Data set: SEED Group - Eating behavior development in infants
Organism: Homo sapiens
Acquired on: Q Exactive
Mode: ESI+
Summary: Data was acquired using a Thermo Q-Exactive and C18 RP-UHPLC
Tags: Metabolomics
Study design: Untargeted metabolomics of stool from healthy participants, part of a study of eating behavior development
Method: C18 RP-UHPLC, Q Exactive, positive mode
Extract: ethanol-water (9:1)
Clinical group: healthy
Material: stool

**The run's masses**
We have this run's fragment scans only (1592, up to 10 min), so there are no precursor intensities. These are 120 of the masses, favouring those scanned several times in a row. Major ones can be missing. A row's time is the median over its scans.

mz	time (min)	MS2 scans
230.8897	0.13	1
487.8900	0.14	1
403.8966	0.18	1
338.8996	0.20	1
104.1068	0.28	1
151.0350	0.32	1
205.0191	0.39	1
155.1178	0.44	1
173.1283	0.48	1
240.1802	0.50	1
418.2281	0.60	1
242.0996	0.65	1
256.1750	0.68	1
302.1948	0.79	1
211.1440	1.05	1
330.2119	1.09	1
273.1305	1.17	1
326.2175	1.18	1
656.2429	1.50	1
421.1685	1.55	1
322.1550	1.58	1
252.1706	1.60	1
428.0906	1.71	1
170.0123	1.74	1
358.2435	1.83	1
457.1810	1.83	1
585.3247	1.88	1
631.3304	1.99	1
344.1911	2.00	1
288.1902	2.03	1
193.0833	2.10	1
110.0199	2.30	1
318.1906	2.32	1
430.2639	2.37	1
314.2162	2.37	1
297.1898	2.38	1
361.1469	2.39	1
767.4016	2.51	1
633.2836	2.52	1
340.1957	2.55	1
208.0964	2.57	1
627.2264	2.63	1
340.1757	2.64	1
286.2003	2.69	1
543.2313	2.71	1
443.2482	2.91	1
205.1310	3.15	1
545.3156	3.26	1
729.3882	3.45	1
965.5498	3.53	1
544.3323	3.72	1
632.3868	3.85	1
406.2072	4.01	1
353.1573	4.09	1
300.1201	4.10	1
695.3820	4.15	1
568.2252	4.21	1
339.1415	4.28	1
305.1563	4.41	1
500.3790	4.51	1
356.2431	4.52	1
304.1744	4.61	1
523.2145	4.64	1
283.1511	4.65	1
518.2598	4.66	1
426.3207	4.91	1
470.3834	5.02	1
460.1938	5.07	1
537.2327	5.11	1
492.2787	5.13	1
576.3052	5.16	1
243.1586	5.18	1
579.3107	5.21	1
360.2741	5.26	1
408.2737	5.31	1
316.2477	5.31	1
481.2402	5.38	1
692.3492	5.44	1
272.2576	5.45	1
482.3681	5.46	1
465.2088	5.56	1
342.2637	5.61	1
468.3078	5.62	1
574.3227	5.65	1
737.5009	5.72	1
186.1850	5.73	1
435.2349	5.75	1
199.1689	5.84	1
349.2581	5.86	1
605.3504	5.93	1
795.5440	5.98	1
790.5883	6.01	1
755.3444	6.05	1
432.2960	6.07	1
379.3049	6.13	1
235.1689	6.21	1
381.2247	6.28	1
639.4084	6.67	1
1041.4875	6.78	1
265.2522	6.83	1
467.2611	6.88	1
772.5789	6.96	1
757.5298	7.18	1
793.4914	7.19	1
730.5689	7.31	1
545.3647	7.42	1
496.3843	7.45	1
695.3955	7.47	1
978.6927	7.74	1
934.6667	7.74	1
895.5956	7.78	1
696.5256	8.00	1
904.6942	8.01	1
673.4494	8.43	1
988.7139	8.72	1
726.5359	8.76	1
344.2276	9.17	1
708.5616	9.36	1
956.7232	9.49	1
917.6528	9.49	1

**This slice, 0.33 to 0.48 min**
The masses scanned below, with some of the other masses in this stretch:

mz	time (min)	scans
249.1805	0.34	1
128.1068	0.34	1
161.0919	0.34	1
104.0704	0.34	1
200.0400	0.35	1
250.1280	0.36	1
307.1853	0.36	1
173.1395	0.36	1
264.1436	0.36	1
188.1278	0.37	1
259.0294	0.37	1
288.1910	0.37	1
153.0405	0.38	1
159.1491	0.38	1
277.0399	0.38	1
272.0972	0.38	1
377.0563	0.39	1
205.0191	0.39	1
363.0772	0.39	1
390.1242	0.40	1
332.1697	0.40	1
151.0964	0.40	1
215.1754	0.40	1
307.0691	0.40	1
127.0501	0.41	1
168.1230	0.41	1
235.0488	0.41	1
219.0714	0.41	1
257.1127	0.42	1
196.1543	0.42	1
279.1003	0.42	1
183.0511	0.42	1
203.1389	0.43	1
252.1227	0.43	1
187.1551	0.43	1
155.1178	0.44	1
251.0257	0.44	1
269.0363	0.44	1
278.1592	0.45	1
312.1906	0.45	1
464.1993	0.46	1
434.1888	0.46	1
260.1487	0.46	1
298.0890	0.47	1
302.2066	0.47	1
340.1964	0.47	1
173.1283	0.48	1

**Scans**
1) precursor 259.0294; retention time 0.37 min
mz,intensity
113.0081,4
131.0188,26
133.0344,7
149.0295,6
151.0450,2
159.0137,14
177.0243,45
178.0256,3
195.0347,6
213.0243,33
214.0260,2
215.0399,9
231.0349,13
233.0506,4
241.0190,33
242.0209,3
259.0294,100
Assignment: Mass differences fit H2O to 241.0190, CO to 231.0349, CO2 to 215.0399, CH2O2 to 213.0243. Tentative formulas, best first: C10H12ClN2O2S+, score 0.64; C9H12N2O3PS+, score 0.10. If right, neutral C10H11ClN2O2S, [M+H]+. If C10H12ClN2O2S+: fragment formulas: 241.0190 C10H10ClN2OS+, 231.0349 C9H12ClN2OS+, 215.0399 C9H12ClN2S+, 213.0243 C9H10ClN2S+, 177.0243 C6H10ClN2S+. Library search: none.

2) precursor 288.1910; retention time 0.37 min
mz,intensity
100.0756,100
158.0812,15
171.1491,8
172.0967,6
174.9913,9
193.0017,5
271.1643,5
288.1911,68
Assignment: Likely N1-acetyl,N8-succinylspermidine, CC(=O)NCCCNCCCCNC(=O)CCC(=O)O (C13H25N3O4, [M+H]+).
Candidates for C13H25N3O4 [M+H]+, with the chance of each: N1-acetyl,N8-succinylspermidine, CC(=O)NCCCNCCCCNC(=O)CCC(=O)O (72%); N1-succinyl,N8-acetylspermidine, CC(=O)NCCCCNCCCNC(=O)CCC(=O)O (6%); none of these (22%)
Peaks: m/z 288.1911 C13H26N3O4+ (precursor); m/z 271.1643 C13H23N2O4+ loss of NH3; m/z 172.0967 C8H14NO3+; m/z 171.1491 C9H19N2O+; m/z 158.0812 C7H12NO3+; m/z 100.0756 C5H10NO+

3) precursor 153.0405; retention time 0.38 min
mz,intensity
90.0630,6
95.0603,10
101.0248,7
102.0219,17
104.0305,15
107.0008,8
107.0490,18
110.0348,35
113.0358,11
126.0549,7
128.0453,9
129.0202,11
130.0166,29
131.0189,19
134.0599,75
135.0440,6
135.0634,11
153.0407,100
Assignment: Tentative composition C5H5N4O2+.

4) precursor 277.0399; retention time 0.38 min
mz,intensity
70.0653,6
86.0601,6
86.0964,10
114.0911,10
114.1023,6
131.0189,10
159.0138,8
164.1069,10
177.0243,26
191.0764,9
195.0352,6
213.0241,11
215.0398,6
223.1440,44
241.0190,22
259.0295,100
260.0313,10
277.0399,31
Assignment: Mass differences fit H2O to 259.0295, 2 H2O to 241.0190, CH2O2 + H2O to 213.0241. By mass alone: 70.0653 C4H8N+. No confident formula. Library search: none.

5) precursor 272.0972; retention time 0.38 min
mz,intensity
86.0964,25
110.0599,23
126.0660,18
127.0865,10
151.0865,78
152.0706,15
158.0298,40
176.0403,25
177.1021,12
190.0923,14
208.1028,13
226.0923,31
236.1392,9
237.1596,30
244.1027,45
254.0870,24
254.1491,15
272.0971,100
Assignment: Mass differences fit H2O to 254.0870, CO to 244.1027, CH2O2 to 226.0923. By mass alone: 126.0660 C5H8N3O+. No confident formula. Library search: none.

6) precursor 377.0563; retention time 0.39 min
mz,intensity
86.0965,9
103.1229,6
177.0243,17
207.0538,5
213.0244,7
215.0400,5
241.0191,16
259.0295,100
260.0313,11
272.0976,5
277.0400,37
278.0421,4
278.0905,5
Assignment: By mass alone: 103.1229 C5H15N2+, 86.0965 C5H12N+. Tentative formulas, best first: C14H18ClN2O6S+, score 0.22; C15H18KN2O5S+, score 0.08. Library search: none.

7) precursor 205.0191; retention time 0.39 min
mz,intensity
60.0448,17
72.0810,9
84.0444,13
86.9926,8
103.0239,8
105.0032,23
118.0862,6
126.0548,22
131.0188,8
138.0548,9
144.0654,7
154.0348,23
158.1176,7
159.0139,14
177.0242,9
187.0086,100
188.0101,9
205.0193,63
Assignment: Mass differences fit H2O to 187.0086, CH2O2 to 159.0139. Tentative formulas, best first: C6H10N2O2PS+, score 0.09. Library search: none.

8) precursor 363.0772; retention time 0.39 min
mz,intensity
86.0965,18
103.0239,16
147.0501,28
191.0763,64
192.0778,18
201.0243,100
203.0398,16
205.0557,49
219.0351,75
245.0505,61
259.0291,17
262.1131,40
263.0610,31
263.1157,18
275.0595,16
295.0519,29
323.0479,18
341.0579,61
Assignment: Mass differences fit C6H10O5 to 201.0243. By mass alone: 86.0965 C5H12N+. Often a marker: 86.0965 (leucine or isoleucine immonium); isomers are possible. No confident formula. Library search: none.

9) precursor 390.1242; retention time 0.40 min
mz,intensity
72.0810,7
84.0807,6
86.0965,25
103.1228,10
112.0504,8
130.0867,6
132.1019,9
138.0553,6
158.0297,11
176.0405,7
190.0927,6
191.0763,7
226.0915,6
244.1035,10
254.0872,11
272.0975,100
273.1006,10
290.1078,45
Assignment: By mass alone: 138.0553 C7H8NO2+, 132.1019 C6H14NO2+, 130.0867 C6H12NO2+, 112.0504 C4H6N3O+, 103.1228 C5H15N2+, 86.0965 C5H12N+, 84.0807 C5H10N+, 72.0810 C4H10N+. Often a marker: 86.0965 (leucine or isoleucine immonium); isomers are possible. No confident formula. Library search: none.

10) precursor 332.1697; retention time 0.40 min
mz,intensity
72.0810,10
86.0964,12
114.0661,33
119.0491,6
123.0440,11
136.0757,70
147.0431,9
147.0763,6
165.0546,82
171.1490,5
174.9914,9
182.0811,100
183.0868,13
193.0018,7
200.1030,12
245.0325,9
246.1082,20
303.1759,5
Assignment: Tentative composition C15H26NO7+.
Peaks: m/z 182.0811 C9H12NO3+; m/z 165.0546 C9H9O3+; m/z 147.0431 C9H7O2+; m/z 136.0757 C8H10NO+; m/z 123.0440 C7H7O2+; m/z 119.0491 C8H7O+; m/z 86.0964 C5H12N+; m/z 72.0810 C4H10N+

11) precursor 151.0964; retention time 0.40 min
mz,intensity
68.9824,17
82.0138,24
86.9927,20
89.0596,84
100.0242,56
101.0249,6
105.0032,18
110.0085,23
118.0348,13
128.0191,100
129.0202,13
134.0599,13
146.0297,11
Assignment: The ion is C6H15O4+. Much of the strong signal is not assigned to this ion.

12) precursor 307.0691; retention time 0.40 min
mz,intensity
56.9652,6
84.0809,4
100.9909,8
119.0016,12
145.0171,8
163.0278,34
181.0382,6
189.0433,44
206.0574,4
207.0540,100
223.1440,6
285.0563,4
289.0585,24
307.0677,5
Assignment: Likely metal adduct ion.

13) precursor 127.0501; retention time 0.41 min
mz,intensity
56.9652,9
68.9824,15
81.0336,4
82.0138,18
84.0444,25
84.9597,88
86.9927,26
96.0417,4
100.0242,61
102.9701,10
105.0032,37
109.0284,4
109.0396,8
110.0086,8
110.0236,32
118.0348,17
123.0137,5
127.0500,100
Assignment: Likely Thymine, Cc1cnc(O)nc1O (C5H6N2O2, [M+H]+). Much of the strong signal is not assigned to this ion.

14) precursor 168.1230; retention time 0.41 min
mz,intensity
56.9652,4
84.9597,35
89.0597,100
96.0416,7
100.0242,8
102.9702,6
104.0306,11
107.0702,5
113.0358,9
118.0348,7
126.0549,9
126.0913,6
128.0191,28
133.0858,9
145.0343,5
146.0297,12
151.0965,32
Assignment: Tentatively Triethylene glycol, OCCOCCOCCO (C6H14O4, [M+NH4]+).
Candidates for C6H14O4 [M+NH4]+, with the chance of each: Triethylene glycol, OCCOCCOCCO (69%); 1-[1-(1-hydroxyethoxy)ethoxy]ethanol, CC(O)OC(C)OC(C)O (4%); none of these (27%)
Peaks: m/z 151.0965 C6H15O4+ loss of NH3; m/z 107.0702 C4H11O3+ loss of C2H7NO; m/z 89.0597 C4H9O2+

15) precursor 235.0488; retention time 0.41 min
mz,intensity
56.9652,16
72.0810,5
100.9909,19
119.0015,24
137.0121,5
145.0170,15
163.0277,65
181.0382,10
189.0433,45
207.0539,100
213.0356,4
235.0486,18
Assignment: Likely metal adduct ion.

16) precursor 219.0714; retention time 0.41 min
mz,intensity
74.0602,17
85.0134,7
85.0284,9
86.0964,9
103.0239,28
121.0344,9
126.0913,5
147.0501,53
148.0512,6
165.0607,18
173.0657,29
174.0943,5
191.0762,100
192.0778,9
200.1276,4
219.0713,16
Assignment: Mass differences fit CO to 191.0762, CH2O2 to 173.0657. No confident formula. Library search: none.

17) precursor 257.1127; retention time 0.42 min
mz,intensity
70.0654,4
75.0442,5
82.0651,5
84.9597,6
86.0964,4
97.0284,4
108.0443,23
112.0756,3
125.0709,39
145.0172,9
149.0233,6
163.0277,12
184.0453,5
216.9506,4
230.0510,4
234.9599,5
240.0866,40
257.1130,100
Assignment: Ion C11H17N2O5+, likely [M+H]+ of C11H16N2O5; structure open.
Candidates for C11H16N2O5 [M+H]+, with the chance of each: 1-(beta-Ribofuranosyl)-1,4-dihydronicotinamide, NC(=O)C1=CN(C2OC(CO)C(O)C2O)C=CC1 (38%); NC(=O)C1=CN(C2OC(CO)C(O)C2O)CC=C1 (16%); NC(=O)C1=CC=CN(C2OC(CO)C(O)C2O)C1 (11%); none of these (35%)
Peaks: m/z 257.1130 C11H17N2O5+ (precursor); m/z 240.0866 C11H14NO5+ loss of NH3; m/z 149.0233 C8H5O3+; m/z 125.0709 C6H9N2O+; m/z 112.0756 C6H10NO+; m/z 108.0443 C6H6NO+; m/z 97.0284 C5H5O2+; m/z 86.0964 C5H12N+; m/z 82.0651 C5H8N+; m/z 75.0442 C3H7O2+; m/z 70.0654 C4H8N+

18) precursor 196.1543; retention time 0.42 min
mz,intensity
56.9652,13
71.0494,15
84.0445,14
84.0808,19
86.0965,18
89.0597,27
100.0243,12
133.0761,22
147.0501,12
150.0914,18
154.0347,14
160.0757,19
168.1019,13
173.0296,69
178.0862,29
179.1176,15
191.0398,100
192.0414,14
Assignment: Tentative composition C8H22NO4+. A better scan would help confirm this. Much of the strong signal is not assigned to this ion.

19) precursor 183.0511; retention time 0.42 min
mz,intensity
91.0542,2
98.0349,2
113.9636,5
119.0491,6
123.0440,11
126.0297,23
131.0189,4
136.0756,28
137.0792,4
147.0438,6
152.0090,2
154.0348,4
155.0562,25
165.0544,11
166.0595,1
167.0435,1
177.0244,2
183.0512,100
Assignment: Ion C6H7N4O3+, likely [M+H]+ of C6H6N4O3; structure open.

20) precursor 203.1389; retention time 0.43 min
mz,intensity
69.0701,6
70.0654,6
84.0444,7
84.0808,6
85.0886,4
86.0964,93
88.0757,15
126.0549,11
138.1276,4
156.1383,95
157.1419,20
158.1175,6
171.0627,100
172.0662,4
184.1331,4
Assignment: Tentative composition C9H19N2O3+.

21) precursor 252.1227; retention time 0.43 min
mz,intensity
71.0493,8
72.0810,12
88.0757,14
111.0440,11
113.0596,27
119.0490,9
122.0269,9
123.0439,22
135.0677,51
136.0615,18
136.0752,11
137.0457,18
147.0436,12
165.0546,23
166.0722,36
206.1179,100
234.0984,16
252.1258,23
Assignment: Ion C13H18NO4+, likely [M+H]+ of C13H17NO4; structure open.
Candidates for C13H17NO4 [M+H]+, with the chance of each: CC(C)C(=O)NC(Cc1ccc(O)cc1)C(=O)O (14%); 3-(4-hydroxyphenyl)-2-(4-oxobutylamino)propanoic acid, O=CCCCNC(Cc1ccc(O)cc1)C(=O)O (12%); 3-(4-hydroxyphenyl)-2-(2-oxobutylamino)propanoic acid, CCC(=O)CNC(Cc1ccc(O)cc1)C(=O)O (8%); none of these (66%)
Peaks: m/z 252.1258 C13H18NO4+ (precursor); m/z 206.1179 C12H16NO2+ loss of CH2O2; m/z 165.0546 C9H9O3+ loss of C4H9NO; m/z 147.0436 C9H7O2+; m/z 136.0752 C8H10NO+; m/z 135.0677 C8H9NO+•; m/z 123.0439 C7H7O2+; m/z 119.0490 C8H7O+; m/z 113.0596 C6H9O2+; m/z 111.0440 C6H7O2+; m/z 88.0757 C4H10NO+; m/z 72.0810 C4H10N+; m/z 71.0493 C4H7O+

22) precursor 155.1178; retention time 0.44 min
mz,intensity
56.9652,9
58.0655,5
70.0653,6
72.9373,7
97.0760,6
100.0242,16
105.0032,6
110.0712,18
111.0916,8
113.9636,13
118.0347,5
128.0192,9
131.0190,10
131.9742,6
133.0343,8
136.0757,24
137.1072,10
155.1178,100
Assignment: The ion is C8H15N2O+.

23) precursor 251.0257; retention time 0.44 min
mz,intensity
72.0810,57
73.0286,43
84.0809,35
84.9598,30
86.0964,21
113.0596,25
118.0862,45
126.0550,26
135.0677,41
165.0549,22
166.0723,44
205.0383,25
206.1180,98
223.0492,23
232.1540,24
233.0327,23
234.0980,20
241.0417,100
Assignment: By mass alone: 126.0550 C6H8NO2+, 73.0286 C3H5O2+. No confident formula. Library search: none.

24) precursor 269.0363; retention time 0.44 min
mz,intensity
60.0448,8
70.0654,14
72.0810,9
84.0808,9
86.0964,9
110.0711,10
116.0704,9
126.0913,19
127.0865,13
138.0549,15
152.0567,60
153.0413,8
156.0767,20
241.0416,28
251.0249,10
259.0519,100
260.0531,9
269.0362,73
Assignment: Mass differences fit H2O to 251.0249, CO to 241.0416. By mass alone: 60.0448 C2H6NO+. No confident formula. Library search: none.

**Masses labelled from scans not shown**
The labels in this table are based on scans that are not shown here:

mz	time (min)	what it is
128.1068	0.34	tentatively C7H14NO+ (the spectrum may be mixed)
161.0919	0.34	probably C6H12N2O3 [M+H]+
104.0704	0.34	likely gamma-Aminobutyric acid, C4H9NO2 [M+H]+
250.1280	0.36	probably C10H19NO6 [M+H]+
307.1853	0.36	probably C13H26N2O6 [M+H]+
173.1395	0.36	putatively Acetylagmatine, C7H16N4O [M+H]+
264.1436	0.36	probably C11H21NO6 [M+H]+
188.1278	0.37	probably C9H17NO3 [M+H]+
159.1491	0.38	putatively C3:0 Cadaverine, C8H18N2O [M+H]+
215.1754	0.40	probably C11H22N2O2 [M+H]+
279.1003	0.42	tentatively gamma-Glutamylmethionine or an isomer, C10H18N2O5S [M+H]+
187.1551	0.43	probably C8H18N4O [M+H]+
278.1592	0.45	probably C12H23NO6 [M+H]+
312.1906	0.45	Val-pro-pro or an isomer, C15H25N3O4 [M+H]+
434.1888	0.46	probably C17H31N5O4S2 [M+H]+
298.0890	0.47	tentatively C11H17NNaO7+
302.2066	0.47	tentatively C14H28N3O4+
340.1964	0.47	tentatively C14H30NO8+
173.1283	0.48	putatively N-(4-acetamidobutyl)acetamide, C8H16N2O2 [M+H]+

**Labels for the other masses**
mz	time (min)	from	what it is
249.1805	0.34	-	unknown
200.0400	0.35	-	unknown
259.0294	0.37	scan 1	unknown
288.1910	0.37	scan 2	likely N1-acetyl,N8-succinylspermidine, C13H25N3O4 [M+H]+
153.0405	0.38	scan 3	tentatively C5H5N4O2+
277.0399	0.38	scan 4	unknown
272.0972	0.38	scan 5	unknown
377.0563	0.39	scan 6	unknown
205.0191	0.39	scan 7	unknown
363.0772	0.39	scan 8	unknown
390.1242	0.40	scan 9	unknown
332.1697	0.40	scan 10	tentatively C15H26NO7+
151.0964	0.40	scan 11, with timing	probably [M+H]+ of the molecule that gives 168.1230 (tentatively Triethylene glycol), usually a lab contaminant
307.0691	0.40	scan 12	probably a metal adduct ion
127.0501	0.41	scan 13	likely Thymine, C5H6N2O2 [M+H]+ (the spectrum may be mixed)
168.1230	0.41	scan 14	tentatively Triethylene glycol, C6H14O4 [M+NH4]+, usually a lab contaminant
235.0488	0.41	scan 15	probably a metal adduct ion
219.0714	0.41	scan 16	unknown
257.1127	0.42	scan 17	probably C11H16N2O5 [M+H]+
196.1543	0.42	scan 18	tentatively C8H22NO4+ (the spectrum may be mixed)
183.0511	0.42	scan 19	probably C6H6N4O3 [M+H]+
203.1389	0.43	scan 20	tentatively C9H19N2O3+
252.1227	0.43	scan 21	probably C13H17NO4 [M+H]+
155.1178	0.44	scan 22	probably C8H15N2O+
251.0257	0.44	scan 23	unknown
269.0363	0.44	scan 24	unknown
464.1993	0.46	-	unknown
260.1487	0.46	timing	probably [M+H-H2O]+ of the molecule that gives 278.1592 (C12H23NO6)

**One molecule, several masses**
- At 0.41 min, 2 masses probably come from one molecule, tentatively Triethylene glycol (C6H14O4), usually a lab contaminant: 168.1230 [M+NH4]+ and 151.0964 [M+H]+.
- At 0.45 min, 2 masses probably come from one molecule, C12H23NO6: 278.1592 [M+H]+ and 260.1487 [M+H-H2O]+.